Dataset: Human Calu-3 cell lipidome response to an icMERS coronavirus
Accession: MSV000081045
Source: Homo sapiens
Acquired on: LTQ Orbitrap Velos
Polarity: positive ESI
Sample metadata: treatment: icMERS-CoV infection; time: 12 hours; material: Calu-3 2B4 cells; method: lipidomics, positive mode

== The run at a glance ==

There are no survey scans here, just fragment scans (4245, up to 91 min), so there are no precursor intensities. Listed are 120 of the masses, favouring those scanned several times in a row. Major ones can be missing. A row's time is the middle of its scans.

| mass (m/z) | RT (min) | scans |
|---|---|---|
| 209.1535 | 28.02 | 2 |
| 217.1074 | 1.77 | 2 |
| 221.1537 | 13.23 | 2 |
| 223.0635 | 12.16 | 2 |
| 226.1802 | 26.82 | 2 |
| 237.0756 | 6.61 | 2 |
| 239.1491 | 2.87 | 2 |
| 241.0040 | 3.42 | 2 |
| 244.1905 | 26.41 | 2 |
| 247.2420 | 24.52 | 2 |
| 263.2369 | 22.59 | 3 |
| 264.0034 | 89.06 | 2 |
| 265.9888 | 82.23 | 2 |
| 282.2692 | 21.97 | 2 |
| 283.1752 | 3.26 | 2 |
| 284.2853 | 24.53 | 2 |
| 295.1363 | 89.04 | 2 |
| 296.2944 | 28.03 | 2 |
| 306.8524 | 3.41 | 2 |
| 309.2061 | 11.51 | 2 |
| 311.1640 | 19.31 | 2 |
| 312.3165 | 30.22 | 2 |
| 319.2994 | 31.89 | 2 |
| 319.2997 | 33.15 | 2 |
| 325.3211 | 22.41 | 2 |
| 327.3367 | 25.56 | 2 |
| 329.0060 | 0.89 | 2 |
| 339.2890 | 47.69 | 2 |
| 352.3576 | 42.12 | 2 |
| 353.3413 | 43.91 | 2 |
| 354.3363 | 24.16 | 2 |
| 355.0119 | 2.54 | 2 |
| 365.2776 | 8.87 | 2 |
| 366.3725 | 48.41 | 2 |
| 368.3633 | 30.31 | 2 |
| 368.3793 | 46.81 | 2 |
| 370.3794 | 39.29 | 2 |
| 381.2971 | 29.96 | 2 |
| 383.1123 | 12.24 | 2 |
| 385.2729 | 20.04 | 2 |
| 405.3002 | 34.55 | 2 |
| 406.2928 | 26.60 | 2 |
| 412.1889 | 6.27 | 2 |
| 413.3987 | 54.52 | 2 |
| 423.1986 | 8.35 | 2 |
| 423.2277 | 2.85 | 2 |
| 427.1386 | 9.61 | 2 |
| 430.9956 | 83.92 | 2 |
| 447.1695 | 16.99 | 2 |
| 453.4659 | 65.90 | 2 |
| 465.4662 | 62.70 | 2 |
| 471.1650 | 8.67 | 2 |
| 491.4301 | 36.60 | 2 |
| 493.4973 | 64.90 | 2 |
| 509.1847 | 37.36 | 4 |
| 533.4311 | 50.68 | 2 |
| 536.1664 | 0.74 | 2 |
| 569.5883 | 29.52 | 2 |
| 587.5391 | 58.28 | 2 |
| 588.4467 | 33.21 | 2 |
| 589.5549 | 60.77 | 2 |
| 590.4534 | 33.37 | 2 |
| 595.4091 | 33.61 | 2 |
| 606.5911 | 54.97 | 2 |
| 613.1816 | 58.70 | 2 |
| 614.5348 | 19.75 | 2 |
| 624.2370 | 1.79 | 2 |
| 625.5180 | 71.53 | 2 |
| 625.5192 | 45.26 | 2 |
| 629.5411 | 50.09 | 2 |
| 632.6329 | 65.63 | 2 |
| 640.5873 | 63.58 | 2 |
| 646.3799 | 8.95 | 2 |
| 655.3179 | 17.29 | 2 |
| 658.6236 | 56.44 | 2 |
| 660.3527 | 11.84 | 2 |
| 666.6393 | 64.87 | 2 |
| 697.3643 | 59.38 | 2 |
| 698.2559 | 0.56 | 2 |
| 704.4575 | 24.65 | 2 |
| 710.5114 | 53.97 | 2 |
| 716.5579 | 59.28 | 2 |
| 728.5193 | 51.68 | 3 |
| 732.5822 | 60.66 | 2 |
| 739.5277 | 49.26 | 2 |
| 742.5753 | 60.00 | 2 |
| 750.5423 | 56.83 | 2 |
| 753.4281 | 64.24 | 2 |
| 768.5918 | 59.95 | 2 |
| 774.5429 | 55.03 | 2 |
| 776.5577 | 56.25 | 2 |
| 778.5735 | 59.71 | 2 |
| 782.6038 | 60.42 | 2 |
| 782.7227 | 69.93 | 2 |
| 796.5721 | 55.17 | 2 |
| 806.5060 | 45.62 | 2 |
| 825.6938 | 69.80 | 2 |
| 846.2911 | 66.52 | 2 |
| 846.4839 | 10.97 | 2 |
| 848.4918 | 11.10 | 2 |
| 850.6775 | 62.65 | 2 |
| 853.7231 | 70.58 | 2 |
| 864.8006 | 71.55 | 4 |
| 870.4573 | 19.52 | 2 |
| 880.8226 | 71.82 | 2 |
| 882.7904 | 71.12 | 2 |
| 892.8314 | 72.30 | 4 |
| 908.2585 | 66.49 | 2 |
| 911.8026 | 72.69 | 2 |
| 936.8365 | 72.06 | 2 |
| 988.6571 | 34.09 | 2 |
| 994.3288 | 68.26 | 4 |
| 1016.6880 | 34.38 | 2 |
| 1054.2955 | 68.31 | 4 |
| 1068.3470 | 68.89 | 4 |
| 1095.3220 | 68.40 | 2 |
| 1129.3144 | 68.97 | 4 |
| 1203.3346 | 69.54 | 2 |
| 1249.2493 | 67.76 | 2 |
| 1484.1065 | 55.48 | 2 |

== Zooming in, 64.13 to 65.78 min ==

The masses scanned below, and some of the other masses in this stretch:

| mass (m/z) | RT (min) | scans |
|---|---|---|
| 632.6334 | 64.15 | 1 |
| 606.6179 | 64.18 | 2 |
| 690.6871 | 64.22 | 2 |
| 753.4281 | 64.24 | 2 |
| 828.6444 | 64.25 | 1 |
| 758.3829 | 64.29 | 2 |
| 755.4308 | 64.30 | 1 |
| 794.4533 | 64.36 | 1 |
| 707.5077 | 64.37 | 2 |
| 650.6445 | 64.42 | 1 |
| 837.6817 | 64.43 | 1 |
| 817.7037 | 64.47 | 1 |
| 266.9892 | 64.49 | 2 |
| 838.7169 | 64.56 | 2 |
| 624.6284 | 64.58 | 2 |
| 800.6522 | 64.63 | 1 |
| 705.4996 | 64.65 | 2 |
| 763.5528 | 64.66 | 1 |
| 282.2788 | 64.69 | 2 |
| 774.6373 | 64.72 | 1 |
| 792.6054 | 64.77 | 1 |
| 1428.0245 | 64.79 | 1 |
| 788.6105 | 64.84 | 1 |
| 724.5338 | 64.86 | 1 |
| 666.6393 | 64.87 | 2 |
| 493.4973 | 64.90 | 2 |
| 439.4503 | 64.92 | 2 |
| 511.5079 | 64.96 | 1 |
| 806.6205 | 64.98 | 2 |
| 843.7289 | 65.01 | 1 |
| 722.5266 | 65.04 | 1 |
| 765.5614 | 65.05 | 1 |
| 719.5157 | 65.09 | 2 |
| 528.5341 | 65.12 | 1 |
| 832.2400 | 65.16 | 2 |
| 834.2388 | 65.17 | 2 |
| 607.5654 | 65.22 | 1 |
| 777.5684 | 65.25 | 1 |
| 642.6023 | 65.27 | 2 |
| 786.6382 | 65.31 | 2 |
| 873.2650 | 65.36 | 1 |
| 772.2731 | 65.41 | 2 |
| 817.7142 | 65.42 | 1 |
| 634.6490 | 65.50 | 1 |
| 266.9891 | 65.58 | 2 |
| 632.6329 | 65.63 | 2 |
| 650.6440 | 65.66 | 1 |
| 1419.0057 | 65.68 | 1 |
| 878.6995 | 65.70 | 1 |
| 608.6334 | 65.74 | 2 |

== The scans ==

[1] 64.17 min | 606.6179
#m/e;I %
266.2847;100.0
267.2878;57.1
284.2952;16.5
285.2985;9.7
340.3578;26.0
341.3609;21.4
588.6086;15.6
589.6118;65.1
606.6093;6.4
C40H80NO2+; most likely C40H79NO2 as [M+H]+. No structure assigned. Confidence 0.89.
Annotated peaks:
- m/z 588.6086 C40H78NO+
- m/z 340.3578 C22H46NO+
- m/z 284.2952 C18H38NO+
- m/z 266.2847 C18H36N+

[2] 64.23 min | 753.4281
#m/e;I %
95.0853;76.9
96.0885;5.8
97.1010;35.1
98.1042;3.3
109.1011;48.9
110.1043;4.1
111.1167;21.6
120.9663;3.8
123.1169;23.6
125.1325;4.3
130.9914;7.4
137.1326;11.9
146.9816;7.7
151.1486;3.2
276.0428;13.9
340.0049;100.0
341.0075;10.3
Low-mass fragments fit 137.1326 C10H17+, 123.1169 C9H15+, 111.1167 C8H15+, 109.1011 C8H13+, 97.1010 C7H13+, 95.0853 C7H11+.

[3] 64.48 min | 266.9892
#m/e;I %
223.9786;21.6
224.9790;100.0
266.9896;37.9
Reads as inorganic or metal-containing ion. Confidence 0.80.

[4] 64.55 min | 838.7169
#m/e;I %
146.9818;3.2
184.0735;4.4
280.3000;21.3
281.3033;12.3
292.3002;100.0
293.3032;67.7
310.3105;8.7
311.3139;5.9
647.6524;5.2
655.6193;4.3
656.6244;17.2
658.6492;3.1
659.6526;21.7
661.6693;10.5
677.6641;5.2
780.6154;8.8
Tentatively the lipid HexCer 44:2;O2 (C50H95NO8, [M+H]+). Confidence 0.58.
Annotated peaks:
- m/z 656.6244 C48H80+•
- m/z 310.3105 C20H40NO+
- m/z 292.3002 C20H38N+
- m/z 280.3000 C19H38N+

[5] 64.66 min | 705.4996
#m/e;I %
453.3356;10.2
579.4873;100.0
Ion formula probably C42H70N2NaO3S+. Confidence 0.71.

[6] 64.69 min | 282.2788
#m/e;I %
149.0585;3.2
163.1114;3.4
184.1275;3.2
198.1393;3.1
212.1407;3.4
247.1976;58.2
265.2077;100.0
Ion formula C18H36NO+; adduct and structure open. A better scan would help confirm this. Much of the strong signal is not assigned to this ion.

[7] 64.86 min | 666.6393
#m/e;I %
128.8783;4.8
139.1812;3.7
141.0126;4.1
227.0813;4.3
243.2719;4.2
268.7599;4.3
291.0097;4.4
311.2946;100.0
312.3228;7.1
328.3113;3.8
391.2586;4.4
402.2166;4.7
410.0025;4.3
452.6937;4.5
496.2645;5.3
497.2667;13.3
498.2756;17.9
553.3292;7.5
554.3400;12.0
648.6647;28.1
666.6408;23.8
Ion formula probably C42H84NO4+. Confidence 0.66.
Structure candidates for C42H84NO4 [M]+, most likely first:
- dimethylbis[2-(octadecanoyloxy)ethyl]azanium, CCCCCCCCCCCCCCCCCC(=O)OCC[N+](C)(C)CCOC(=O)CCCCCCCCCCCCCCCCC 36%
- something else 64%
Annotated peaks:
- m/z 666.6408 C42H84NO4+ precursor
- m/z 311.2946 C20H39O2+

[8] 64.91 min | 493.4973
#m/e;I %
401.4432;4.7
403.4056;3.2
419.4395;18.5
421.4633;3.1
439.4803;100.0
Ion formula probably C33H65O2+. A better scan would help confirm this. Much of the strong signal is not assigned to this ion.

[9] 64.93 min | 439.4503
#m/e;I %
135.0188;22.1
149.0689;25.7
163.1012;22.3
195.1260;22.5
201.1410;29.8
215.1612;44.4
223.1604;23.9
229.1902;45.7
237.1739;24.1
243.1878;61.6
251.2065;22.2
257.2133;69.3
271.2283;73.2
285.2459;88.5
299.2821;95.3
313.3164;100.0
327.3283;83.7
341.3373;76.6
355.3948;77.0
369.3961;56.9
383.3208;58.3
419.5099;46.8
Ion formula probably C29H59O2+. A better scan would help confirm this. Much of the strong signal is not assigned to this ion.

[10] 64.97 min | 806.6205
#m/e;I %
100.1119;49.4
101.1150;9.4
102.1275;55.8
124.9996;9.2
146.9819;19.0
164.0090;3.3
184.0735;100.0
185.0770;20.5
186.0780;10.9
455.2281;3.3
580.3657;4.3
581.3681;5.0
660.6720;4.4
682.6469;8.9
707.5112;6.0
Low-mass fragments fit 102.1275 C6H16N+, 100.1119 C6H14N+.

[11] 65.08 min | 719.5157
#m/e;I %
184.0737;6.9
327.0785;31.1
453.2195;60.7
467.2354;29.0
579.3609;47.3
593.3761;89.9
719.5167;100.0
C46H72O4P+; most likely C46H71O4P as [M+H]+. No structure assigned. Confidence 0.72.
Annotated peaks:
- m/z 719.5167 C46H72O4P+ precursor
- m/z 593.3761 C37H54O4P+
- m/z 579.3609 C36H52O4P+
- m/z 467.2354 C28H36O4P+
- m/z 453.2195 C27H34O4P+
- m/z 327.0785 C18H16O4P+

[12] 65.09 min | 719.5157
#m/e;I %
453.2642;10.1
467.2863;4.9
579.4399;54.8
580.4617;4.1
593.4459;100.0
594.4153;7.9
Ion formula probably C46H72O4P+. A better scan would help confirm this. Confidence 0.72.

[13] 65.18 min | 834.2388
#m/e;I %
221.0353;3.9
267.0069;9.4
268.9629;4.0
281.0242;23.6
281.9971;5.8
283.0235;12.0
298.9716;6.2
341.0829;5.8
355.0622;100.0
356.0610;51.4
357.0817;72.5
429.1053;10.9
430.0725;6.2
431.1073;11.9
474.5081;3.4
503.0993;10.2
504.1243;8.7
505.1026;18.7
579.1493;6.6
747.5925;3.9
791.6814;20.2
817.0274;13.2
Reads as siloxane background ion. A better scan would help confirm this. Confidence 0.93.

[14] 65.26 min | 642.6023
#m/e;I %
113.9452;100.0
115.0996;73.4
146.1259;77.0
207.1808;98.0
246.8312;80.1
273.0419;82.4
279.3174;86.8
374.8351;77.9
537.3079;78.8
Ion formula probably C39H80NO5+.

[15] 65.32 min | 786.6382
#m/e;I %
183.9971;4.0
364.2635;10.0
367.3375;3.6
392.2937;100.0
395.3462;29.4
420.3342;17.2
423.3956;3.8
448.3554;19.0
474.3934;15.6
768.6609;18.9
Ion formula probably C45H89NO7P+. A better scan would help confirm this. Confidence 0.79.
Annotated peaks:
- m/z 448.3554 C24H51NO4P+
- m/z 364.2635 C25H34NO+

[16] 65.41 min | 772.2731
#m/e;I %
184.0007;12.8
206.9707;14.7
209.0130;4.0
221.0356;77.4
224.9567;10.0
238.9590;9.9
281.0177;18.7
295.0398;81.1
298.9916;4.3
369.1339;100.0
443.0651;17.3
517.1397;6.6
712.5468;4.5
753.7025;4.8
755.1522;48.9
Reads as siloxane background ion. A better scan would help confirm this. Confidence 0.93.

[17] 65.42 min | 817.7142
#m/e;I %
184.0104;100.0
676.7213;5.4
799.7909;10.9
Ion formula probably C47H98N2O6P+. A better scan would help confirm this.

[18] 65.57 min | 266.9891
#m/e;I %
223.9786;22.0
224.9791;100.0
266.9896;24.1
Reads as inorganic or metal-containing ion. Confidence 0.80.

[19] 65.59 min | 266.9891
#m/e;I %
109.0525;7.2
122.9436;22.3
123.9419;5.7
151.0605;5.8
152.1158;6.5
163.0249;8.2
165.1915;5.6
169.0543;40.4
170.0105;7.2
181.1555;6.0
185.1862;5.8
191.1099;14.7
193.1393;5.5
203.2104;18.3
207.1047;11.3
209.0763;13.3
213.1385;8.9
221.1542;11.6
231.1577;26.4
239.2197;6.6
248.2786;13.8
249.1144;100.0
Reads as inorganic or metal-containing ion. A better scan would help confirm this. Confidence 0.78.

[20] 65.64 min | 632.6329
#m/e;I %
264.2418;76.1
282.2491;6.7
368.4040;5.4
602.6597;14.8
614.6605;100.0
Ion formula C42H82NO2+; adduct and structure open. A better scan would help confirm this. Much of the strong signal is not assigned to this ion.

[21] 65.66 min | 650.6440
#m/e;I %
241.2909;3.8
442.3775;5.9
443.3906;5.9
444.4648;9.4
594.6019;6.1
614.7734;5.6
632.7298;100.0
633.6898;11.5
Reads as inorganic or metal-containing ion. Confidence 0.65.

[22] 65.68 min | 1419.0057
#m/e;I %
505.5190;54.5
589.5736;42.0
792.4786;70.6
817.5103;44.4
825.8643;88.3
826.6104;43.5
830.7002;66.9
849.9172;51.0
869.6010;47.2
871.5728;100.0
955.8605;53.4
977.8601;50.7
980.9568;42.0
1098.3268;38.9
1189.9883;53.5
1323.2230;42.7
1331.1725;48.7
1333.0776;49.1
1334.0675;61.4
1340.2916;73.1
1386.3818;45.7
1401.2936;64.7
Ion formula probably C77H146NO17P2+. Much of the strong signal is not assigned to this ion.

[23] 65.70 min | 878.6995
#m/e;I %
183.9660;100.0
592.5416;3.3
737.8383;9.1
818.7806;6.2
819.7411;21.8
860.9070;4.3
Ion formula probably C52H97NO7P+. A better scan would help confirm this.

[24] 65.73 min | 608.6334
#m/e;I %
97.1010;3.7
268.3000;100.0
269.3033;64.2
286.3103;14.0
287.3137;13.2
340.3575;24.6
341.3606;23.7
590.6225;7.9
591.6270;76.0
C40H82NO2+; most likely C40H81NO2 as [M+H]+. No structure assigned.

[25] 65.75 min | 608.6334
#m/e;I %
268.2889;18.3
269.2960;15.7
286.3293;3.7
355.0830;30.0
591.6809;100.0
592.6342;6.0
Ion formula probably C40H82NO2+. Much of the strong signal is not assigned to this ion.

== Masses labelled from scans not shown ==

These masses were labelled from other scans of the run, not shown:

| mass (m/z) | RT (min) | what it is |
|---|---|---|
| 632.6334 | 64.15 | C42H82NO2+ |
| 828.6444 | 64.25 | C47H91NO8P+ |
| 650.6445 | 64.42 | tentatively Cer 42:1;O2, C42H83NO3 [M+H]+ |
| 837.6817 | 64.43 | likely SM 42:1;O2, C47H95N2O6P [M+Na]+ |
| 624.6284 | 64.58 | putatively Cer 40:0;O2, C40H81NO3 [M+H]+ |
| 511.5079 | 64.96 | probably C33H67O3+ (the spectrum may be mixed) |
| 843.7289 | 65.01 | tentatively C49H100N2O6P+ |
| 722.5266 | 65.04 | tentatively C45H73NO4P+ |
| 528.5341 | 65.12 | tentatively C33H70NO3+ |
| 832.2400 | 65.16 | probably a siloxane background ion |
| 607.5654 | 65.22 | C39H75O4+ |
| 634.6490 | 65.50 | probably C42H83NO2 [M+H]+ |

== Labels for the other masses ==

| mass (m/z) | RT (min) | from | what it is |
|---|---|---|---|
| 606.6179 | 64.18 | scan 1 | probably C40H79NO2 [M+H]+ |
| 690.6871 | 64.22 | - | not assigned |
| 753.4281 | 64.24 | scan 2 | not assigned |
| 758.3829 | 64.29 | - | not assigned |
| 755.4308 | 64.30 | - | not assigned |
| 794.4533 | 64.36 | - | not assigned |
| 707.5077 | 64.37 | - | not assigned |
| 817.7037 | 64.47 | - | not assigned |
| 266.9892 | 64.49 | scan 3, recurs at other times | probably an inorganic or metal-containing ion (perhaps background, or a peak's tail) |
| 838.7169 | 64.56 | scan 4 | tentatively HexCer 44:2;O2, C50H95NO8 [M+H]+ |
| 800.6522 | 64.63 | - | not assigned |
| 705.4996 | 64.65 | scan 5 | tentatively C42H70N2NaO3S+ |
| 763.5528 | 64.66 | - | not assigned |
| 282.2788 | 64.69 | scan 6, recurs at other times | probably C18H36NO+ (the spectrum may be mixed) (perhaps background, or a peak's tail) |
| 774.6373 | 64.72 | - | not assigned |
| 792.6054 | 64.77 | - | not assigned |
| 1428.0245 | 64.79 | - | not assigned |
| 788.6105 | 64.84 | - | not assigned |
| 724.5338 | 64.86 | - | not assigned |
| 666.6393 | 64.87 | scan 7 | tentatively C42H84NO4+ |
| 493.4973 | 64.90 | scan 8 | tentatively C33H65O2+ (the spectrum may be mixed) |
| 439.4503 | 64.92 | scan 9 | tentatively C29H59O2+ (the spectrum may be mixed) |
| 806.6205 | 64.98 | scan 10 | not assigned |
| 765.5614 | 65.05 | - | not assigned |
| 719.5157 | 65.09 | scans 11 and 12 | probably C46H71O4P [M+H]+ |
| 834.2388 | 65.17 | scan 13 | probably a siloxane background ion |
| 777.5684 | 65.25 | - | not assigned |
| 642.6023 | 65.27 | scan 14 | tentatively C39H80NO5+ |
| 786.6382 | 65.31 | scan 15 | tentatively C45H89NO7P+ |
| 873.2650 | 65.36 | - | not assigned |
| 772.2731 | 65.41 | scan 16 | probably a siloxane background ion |
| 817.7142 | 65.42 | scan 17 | tentatively C47H98N2O6P+ |
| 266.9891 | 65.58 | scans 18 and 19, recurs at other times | probably an inorganic or metal-containing ion (perhaps background, or a peak's tail) |
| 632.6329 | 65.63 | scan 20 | probably C42H82NO2+ (the spectrum may be mixed) |
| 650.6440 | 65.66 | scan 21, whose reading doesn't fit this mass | not assigned |
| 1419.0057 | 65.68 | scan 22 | tentatively C77H146NO17P2+ (the spectrum may be mixed) |
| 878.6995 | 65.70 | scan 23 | tentatively C52H97NO7P+ |
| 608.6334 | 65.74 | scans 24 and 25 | probably C40H81NO2 [M+H]+ |